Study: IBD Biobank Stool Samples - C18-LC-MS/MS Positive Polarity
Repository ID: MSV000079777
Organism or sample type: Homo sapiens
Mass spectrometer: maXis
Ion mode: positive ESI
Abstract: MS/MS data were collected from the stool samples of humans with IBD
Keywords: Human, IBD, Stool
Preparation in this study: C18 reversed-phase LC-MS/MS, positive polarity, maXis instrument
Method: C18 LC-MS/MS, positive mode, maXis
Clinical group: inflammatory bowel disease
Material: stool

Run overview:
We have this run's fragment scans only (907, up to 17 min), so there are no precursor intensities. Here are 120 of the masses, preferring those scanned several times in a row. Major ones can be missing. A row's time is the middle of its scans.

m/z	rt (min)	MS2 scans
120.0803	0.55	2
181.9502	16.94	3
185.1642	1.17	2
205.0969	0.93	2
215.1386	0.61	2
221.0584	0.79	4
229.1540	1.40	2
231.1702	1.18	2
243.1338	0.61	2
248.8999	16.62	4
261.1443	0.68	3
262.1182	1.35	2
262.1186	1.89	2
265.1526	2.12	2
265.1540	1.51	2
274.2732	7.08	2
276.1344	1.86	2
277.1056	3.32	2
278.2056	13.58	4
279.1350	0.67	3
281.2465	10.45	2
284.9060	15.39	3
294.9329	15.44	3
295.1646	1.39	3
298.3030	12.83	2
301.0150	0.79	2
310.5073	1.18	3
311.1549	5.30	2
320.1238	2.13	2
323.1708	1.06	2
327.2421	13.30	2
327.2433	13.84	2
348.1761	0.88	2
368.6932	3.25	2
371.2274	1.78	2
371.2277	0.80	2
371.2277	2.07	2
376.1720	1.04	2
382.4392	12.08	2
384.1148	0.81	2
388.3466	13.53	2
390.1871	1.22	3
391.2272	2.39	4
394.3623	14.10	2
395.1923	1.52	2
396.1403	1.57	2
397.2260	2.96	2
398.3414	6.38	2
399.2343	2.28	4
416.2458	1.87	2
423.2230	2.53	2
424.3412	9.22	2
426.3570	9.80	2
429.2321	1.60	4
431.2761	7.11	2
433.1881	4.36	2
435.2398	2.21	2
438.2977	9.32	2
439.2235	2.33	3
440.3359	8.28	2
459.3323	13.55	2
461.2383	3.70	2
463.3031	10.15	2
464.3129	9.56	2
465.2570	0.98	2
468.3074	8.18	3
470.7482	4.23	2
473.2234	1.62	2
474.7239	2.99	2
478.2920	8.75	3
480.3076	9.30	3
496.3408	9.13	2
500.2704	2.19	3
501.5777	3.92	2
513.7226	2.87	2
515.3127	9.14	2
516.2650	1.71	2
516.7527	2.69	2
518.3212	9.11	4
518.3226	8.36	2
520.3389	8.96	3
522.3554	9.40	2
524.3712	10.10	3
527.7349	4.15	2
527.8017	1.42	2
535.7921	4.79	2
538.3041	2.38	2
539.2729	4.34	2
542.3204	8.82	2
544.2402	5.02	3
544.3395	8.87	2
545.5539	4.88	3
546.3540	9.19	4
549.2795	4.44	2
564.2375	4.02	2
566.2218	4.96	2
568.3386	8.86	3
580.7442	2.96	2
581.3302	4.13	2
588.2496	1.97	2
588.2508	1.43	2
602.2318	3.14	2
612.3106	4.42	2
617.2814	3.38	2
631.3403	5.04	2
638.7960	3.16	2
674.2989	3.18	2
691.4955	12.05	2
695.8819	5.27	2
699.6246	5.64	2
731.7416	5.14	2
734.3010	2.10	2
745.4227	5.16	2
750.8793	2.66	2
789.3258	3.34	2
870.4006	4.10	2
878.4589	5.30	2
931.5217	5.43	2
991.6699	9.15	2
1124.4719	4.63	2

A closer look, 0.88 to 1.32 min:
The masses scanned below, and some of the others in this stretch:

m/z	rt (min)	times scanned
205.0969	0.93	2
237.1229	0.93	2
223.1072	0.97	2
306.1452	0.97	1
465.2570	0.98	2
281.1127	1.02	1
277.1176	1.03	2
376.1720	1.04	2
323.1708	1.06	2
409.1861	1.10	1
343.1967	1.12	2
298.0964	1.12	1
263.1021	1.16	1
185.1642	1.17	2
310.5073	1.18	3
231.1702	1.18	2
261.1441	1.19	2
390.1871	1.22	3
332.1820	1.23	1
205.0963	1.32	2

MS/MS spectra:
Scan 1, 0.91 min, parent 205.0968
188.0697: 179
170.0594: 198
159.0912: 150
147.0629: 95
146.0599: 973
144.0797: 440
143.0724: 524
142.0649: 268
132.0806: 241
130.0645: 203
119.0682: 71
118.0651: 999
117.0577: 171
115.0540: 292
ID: Putatively Tryptophan (C11H12N2O2, [M+H]+): NC(Cc1c[nH]c2ccccc12)C(=O)O Stereochemistry is not determined.
Peak formulas, by exact mass: 188.0697: C11H10NO2+ loss of NH3; 170.0594: C11H8NO+ loss of H2O + NH3; 159.0912: C10H11N2+ tryptophan immonium; 146.0599: C9H8NO+ loss of C2H5NO; 144.0797: C10H10N+ loss of CH3NO2; 143.0724: C10H9N+•; 142.0649: C10H8N+ loss of CH5NO2; 132.0806: C9H10N+ (*Cc1c[nH]c2ccccc12); 130.0645: C9H8N+ indolylmethyl (quinolinium); 118.0651: C8H8N+ (*c1c[nH]c2ccccc12); 117.0577: C8H7N+•; 115.0540: C9H7+ loss of C2H6N2O2

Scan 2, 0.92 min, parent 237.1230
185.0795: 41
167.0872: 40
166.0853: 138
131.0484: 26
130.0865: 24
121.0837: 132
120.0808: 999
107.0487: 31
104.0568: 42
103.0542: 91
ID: Ion formula C12H17N2O3+; adduct and structure open. Estimated probability 1.00.
Peak formulas, by exact mass: 166.0853: C9H12NO2+ loss of C3H5NO; 103.0542: C8H7+ loss of C4H10N2O3

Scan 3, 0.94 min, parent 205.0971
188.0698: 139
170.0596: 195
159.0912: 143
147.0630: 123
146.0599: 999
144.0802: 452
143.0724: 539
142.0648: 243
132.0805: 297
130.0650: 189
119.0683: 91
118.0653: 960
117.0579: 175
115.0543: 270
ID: [M+H]+, C11H12N2O2, NC(Cc1c[nH]c2ccccc12)C(=O)O, Tryptophan [level 2].
Peak formulas, by exact mass: 188.0698: C11H10NO2+ loss of NH3; 170.0596: C11H8NO+ loss of H2O + NH3; 159.0912: C10H11N2+ tryptophan immonium; 146.0599: C9H8NO+ loss of C2H5NO; 144.0802: C10H10N+ loss of CH3NO2; 143.0724: C10H9N+•; 142.0648: C10H8N+ loss of CH5NO2; 132.0805: C9H10N+ (*Cc1c[nH]c2ccccc12); 130.0650: C9H8N+ indolylmethyl (quinolinium); 118.0653: C8H8N+ (*c1c[nH]c2ccccc12); 117.0579: C8H7N+•; 115.0543: C9H7+ loss of C2H6N2O2

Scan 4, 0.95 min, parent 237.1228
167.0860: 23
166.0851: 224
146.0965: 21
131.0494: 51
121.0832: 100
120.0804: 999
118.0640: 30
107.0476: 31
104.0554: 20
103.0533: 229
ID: Ion formula C12H17N2O3+; adduct and structure open. Estimated probability 1.00.
Peak formulas, by exact mass: 166.0851: C9H12NO2+ loss of C3H5NO; 131.0494: C9H7O+ loss of C3H10N2O2; 103.0533: C8H7+ loss of C4H10N2O3

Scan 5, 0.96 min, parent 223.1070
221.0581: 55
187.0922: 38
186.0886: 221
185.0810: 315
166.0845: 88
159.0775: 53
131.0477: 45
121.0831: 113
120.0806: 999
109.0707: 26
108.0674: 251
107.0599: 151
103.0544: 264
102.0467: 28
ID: Likely Glycyl-phenylalanine, NCC(=O)NC(Cc1ccccc1)C(=O)O or a close isomer (C11H14N2O3, [M+H]+). Estimated probability 0.72. Class: Carboxylic acids and derivatives.
Peak formulas, by exact mass: 166.0845: C9H12NO2+ loss of C2H3NO; 131.0477: C9H7O+ loss of C2H8N2O2; 108.0674: C6H8N2+•; 107.0599: C6H7N2+ loss of C5H8O3; 103.0544: C8H7+ loss of C3H8N2O3

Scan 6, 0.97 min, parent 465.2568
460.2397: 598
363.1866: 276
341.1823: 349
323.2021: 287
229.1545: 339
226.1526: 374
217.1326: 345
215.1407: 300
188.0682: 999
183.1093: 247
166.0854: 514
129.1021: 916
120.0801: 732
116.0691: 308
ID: Low-mass fragments fit 116.0691 C5H10NO2+.

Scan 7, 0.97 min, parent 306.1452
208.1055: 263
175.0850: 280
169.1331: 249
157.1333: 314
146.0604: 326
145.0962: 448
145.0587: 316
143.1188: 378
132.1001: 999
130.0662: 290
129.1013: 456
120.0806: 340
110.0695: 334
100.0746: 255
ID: Low-mass fragments fit 145.0962 C6H13N2O2+.

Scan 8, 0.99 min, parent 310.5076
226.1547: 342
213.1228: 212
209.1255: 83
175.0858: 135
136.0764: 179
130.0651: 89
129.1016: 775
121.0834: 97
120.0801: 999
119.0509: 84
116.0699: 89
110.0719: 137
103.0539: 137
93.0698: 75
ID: Low-mass fragments fit 103.0539 C8H7+, 93.0698 C7H9+.

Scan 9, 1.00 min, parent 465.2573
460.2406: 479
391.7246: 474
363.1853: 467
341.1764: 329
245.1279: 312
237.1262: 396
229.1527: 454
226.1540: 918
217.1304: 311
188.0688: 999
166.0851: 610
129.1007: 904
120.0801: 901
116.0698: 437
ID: Low-mass fragments fit 116.0698 C5H10NO2+.

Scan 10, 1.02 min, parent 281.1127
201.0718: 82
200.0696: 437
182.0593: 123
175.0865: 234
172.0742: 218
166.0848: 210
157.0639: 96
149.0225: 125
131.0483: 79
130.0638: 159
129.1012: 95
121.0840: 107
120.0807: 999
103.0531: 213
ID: Formula C13H16N2O5, ion [M+H]+. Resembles Asp-Phe (c1(CC(NC(=O)C(N)CC(=O)O)C(=O)O)ccccc1) but not peak for peak; possibly an isomer.
Peak formulas, by exact mass: 200.0696: C12H10NO2+; 182.0593: C12H8NO+; 175.0865: C10H11N2O+ loss of C3H6O4; 172.0742: C11H10NO+ loss of C2H7NO4; 166.0848: C9H12NO2+ loss of C4H5NO3; 157.0639: C11H9O+ loss of C2H8N2O4; 131.0483: C9H7O+ loss of C4H10N2O4; 130.0638: C9H8N+ loss of C4H9NO5; 103.0531: C8H7+ loss of C5H10N2O5

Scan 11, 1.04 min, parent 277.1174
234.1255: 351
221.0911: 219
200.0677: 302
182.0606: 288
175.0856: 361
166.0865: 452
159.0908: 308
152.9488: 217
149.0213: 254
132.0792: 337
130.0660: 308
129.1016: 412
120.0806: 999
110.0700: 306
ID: Best ion formula, uncertain: C14H17N2O4+. Estimated probability 0.84.
Possible structures (probability): Aspartame, COC(=O)C(Cc1ccccc1)NC(=O)C(N)CC(=O)O as [M+H-H2O]+, p=0.26; methyl 2-[(2S,5S)-5-benzyl-3,6-dioxopiperazin-2-yl]acetate, COC(=O)CC1NC(=O)C(Cc2ccccc2)NC1=O as [M+H]+, p=0.03; none of these, p=0.71
Peak formulas, by exact mass: 221.0911: C11H13N2O3+ loss of C3H4O; 182.0606: C12H8NO+; 175.0856: C10H11N2O+ loss of C4H6O3; 166.0865: C9H12NO2+ loss of C5H5NO2; 159.0908: C10H11N2+ loss of C4H6O4; 132.0792: C9H10N+ loss of C5H7NO4

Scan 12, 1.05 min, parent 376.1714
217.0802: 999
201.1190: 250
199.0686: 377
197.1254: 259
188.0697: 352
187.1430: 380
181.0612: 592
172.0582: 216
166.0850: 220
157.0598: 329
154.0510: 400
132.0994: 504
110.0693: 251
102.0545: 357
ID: Low-mass fragments fit 157.0598 C6H9N2O3+, 102.0545 C4H8NO2+.

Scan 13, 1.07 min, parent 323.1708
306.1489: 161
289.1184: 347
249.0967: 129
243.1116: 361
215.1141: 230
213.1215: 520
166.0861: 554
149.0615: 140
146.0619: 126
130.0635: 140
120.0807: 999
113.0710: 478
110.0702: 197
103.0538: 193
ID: C15H23N4O4+; most likely C15H22N4O4 as [M+H]+. No structure assigned. Estimated probability 0.80.
Peak formulas, by exact mass: 249.0967: C11H13N4O3+ loss of C4H10O; 243.1116: C14H15N2O2+; 215.1141: C8H15N4O3+ loss of C7H8O; 213.1215: C10H17N2O3+ loss of C5H6N2O; 166.0861: C9H12NO2+ loss of C6H11N3O2; 130.0635: C9H8N+ loss of C6H15N3O4; 113.0710: C5H9N2O+; 110.0702: C5H8N3+; 103.0538: C8H7+

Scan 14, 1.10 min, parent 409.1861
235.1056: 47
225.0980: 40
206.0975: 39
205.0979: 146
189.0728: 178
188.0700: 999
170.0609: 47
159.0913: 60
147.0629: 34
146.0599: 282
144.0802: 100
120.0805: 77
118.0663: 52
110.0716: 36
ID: Ion formula C22H25N4O4+; adduct and structure open. Estimated probability 0.99.
Peak formulas, by exact mass: 235.1056: C12H15N2O3+ loss of C10H10N2O; 225.0980: C9H13N4O3+ loss of C13H12O; 205.0979: C11H13N2O2+; 188.0700: C11H10NO2+; 159.0913: C10H11N2+; 146.0599: C9H8NO+; 144.0802: C10H10N+

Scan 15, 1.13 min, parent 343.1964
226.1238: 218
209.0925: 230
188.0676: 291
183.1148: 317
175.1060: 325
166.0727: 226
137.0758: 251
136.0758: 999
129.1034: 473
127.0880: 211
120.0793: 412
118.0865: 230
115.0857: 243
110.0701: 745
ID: Low-mass fragments fit 136.0758 C8H10NO+, 118.0865 C5H12NO2+, 115.0857 C5H11N2O+. Commonly read as 136.0758 (tyrosine immonium), though other structures fit.

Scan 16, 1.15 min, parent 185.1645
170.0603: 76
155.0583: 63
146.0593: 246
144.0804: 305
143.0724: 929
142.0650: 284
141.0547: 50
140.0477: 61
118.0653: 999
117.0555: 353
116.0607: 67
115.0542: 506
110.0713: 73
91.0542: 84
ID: No annotation.

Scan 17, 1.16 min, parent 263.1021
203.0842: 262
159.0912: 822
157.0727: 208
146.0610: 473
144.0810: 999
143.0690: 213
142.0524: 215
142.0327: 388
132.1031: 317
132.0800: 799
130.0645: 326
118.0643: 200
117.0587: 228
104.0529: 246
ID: C13H15N2O4+; most likely C13H14N2O4 as [M+H]+. No structure assigned. Estimated probability 0.80.
Possible structures for C13H14N2O4 [M+H]+ (probability): 3-(1H-indol-3-yl)-2-(methoxycarbonylamino)propanoic acid, COC(=O)NC(Cc1c[nH]c2ccccc12)C(=O)O, p=0.10; 2-[(2-hydroxyacetyl)amino]-3-(1H-indol-3-yl)propanoic acid, O=C(CO)NC(Cc1c[nH]c2ccccc12)C(=O)O (in silico), p=0.04; none of these, p=0.86
Peak formulas, by exact mass: 159.0912: C10H11N2+ loss of C3H4O4; 144.0810: C10H10N+ loss of C3H5NO4; 143.0690: C7H11O3+ loss of C6H4N2O; 142.0524: C9H6N2+•; 132.0800: C9H10N+ loss of C4H5NO4; 130.0645: C9H8N+ loss of C4H7NO4; 118.0643: C8H8N+ loss of C5H7NO4

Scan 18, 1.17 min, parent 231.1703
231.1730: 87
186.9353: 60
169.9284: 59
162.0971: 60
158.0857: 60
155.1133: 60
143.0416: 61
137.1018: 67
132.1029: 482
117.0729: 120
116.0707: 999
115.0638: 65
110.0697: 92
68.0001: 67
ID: Best ion formula, uncertain: C11H23N2O3+. Estimated probability 0.58.
Peak formulas, by exact mass: 116.0707: C5H10NO2+ loss of C6H13NO

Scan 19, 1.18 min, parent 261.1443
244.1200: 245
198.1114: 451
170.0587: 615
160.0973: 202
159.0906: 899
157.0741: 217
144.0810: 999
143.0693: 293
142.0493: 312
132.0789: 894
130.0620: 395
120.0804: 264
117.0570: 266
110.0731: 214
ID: Low-mass fragments fit 144.0810 C10H10N+, 142.0493 C6H8NO3+.

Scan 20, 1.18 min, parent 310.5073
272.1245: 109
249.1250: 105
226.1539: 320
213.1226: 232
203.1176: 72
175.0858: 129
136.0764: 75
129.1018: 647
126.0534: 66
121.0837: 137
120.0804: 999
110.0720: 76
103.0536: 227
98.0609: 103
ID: Low-mass fragments fit 103.0536 C8H7+, 98.0609 C5H8NO+.

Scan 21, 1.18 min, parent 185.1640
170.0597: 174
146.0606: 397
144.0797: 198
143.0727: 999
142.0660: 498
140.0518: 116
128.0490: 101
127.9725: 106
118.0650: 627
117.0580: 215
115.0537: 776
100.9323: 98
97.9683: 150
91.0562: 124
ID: No annotation.

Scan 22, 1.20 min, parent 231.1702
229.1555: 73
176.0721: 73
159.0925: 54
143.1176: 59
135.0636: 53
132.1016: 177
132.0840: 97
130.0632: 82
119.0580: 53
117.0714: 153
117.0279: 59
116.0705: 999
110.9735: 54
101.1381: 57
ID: C11H23N2O3+; most likely C11H22N2O3 as [M+H]+. No structure assigned. Estimated probability 0.76.
Peak formulas, by exact mass: 143.1176: C7H15N2O+ loss of C4H8O2; 132.1016: C6H14NO2+ loss of C5H9NO; 117.0279: C3H5N2O3+ loss of C8H18; 116.0705: C5H10NO2+ loss of C6H13NO

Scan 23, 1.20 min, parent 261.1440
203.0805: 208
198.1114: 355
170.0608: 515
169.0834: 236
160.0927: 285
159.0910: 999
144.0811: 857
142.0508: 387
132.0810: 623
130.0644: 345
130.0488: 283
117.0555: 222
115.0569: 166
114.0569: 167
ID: Best ion formula, uncertain: C11H21N2O5+. The call may need more than this one scan. Estimated probability 0.58.
Peak formulas, by exact mass: 198.1114: C10H16NO3+ loss of CH5NO2; 159.0910: C10H11N2+; 144.0811: C10H10N+; 142.0508: C9H6N2+•; 132.0810: C9H10N+; 130.0644: C9H8N+; 130.0488: C5H8NO3+ loss of C6H13NO2

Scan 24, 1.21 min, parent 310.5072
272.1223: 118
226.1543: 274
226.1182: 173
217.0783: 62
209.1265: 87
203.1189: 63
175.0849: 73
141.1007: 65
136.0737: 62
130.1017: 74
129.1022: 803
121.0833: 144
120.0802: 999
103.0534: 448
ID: Low-mass fragments fit 103.0534 C8H7+.

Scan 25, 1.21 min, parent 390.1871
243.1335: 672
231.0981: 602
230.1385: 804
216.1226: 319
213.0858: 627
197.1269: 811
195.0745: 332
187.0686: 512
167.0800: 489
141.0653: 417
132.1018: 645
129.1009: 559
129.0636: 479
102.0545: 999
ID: Low-mass fragments fit 102.0545 C4H8NO2+.

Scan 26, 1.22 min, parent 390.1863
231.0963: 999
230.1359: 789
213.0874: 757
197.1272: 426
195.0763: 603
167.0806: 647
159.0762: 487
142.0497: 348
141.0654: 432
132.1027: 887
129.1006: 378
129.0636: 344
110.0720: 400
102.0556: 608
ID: Low-mass fragments fit 142.0497 C6H8NO3+, 132.1027 C6H14NO2+, 102.0556 C4H8NO2+.

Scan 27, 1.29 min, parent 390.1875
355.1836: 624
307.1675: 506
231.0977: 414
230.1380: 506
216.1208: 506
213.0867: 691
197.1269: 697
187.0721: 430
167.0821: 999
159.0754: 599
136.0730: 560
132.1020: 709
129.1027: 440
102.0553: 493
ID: Low-mass fragments fit 159.0754 C6H11N2O3+, 102.0553 C4H8NO2+.

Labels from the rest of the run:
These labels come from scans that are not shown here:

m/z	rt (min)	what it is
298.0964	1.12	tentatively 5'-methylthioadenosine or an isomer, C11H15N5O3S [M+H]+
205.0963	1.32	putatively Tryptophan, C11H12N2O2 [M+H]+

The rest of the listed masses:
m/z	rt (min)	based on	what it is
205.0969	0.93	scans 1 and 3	putatively Tryptophan, C11H12N2O2 [M+H]+
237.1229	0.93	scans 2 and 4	C12H17N2O3+
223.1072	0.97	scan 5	likely Glycyl-phenylalanine or an isomer, C11H14N2O3 [M+H]+
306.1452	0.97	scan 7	no label
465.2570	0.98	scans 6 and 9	no label
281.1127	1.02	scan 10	tentatively Asp-Phe or an isomer, C13H16N2O5 [M+H]+
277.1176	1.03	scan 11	tentatively C14H17N2O4+
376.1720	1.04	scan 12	no label
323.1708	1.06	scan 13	probably C15H22N4O4 [M+H]+
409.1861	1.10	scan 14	C22H25N4O4+
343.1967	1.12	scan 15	no label
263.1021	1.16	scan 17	probably C13H14N2O4 [M+H]+
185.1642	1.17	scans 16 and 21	no label
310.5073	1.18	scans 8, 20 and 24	no label
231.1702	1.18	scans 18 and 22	probably C11H22N2O3 [M+H]+
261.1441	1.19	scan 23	tentatively C11H21N2O5+
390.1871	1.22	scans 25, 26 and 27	no label
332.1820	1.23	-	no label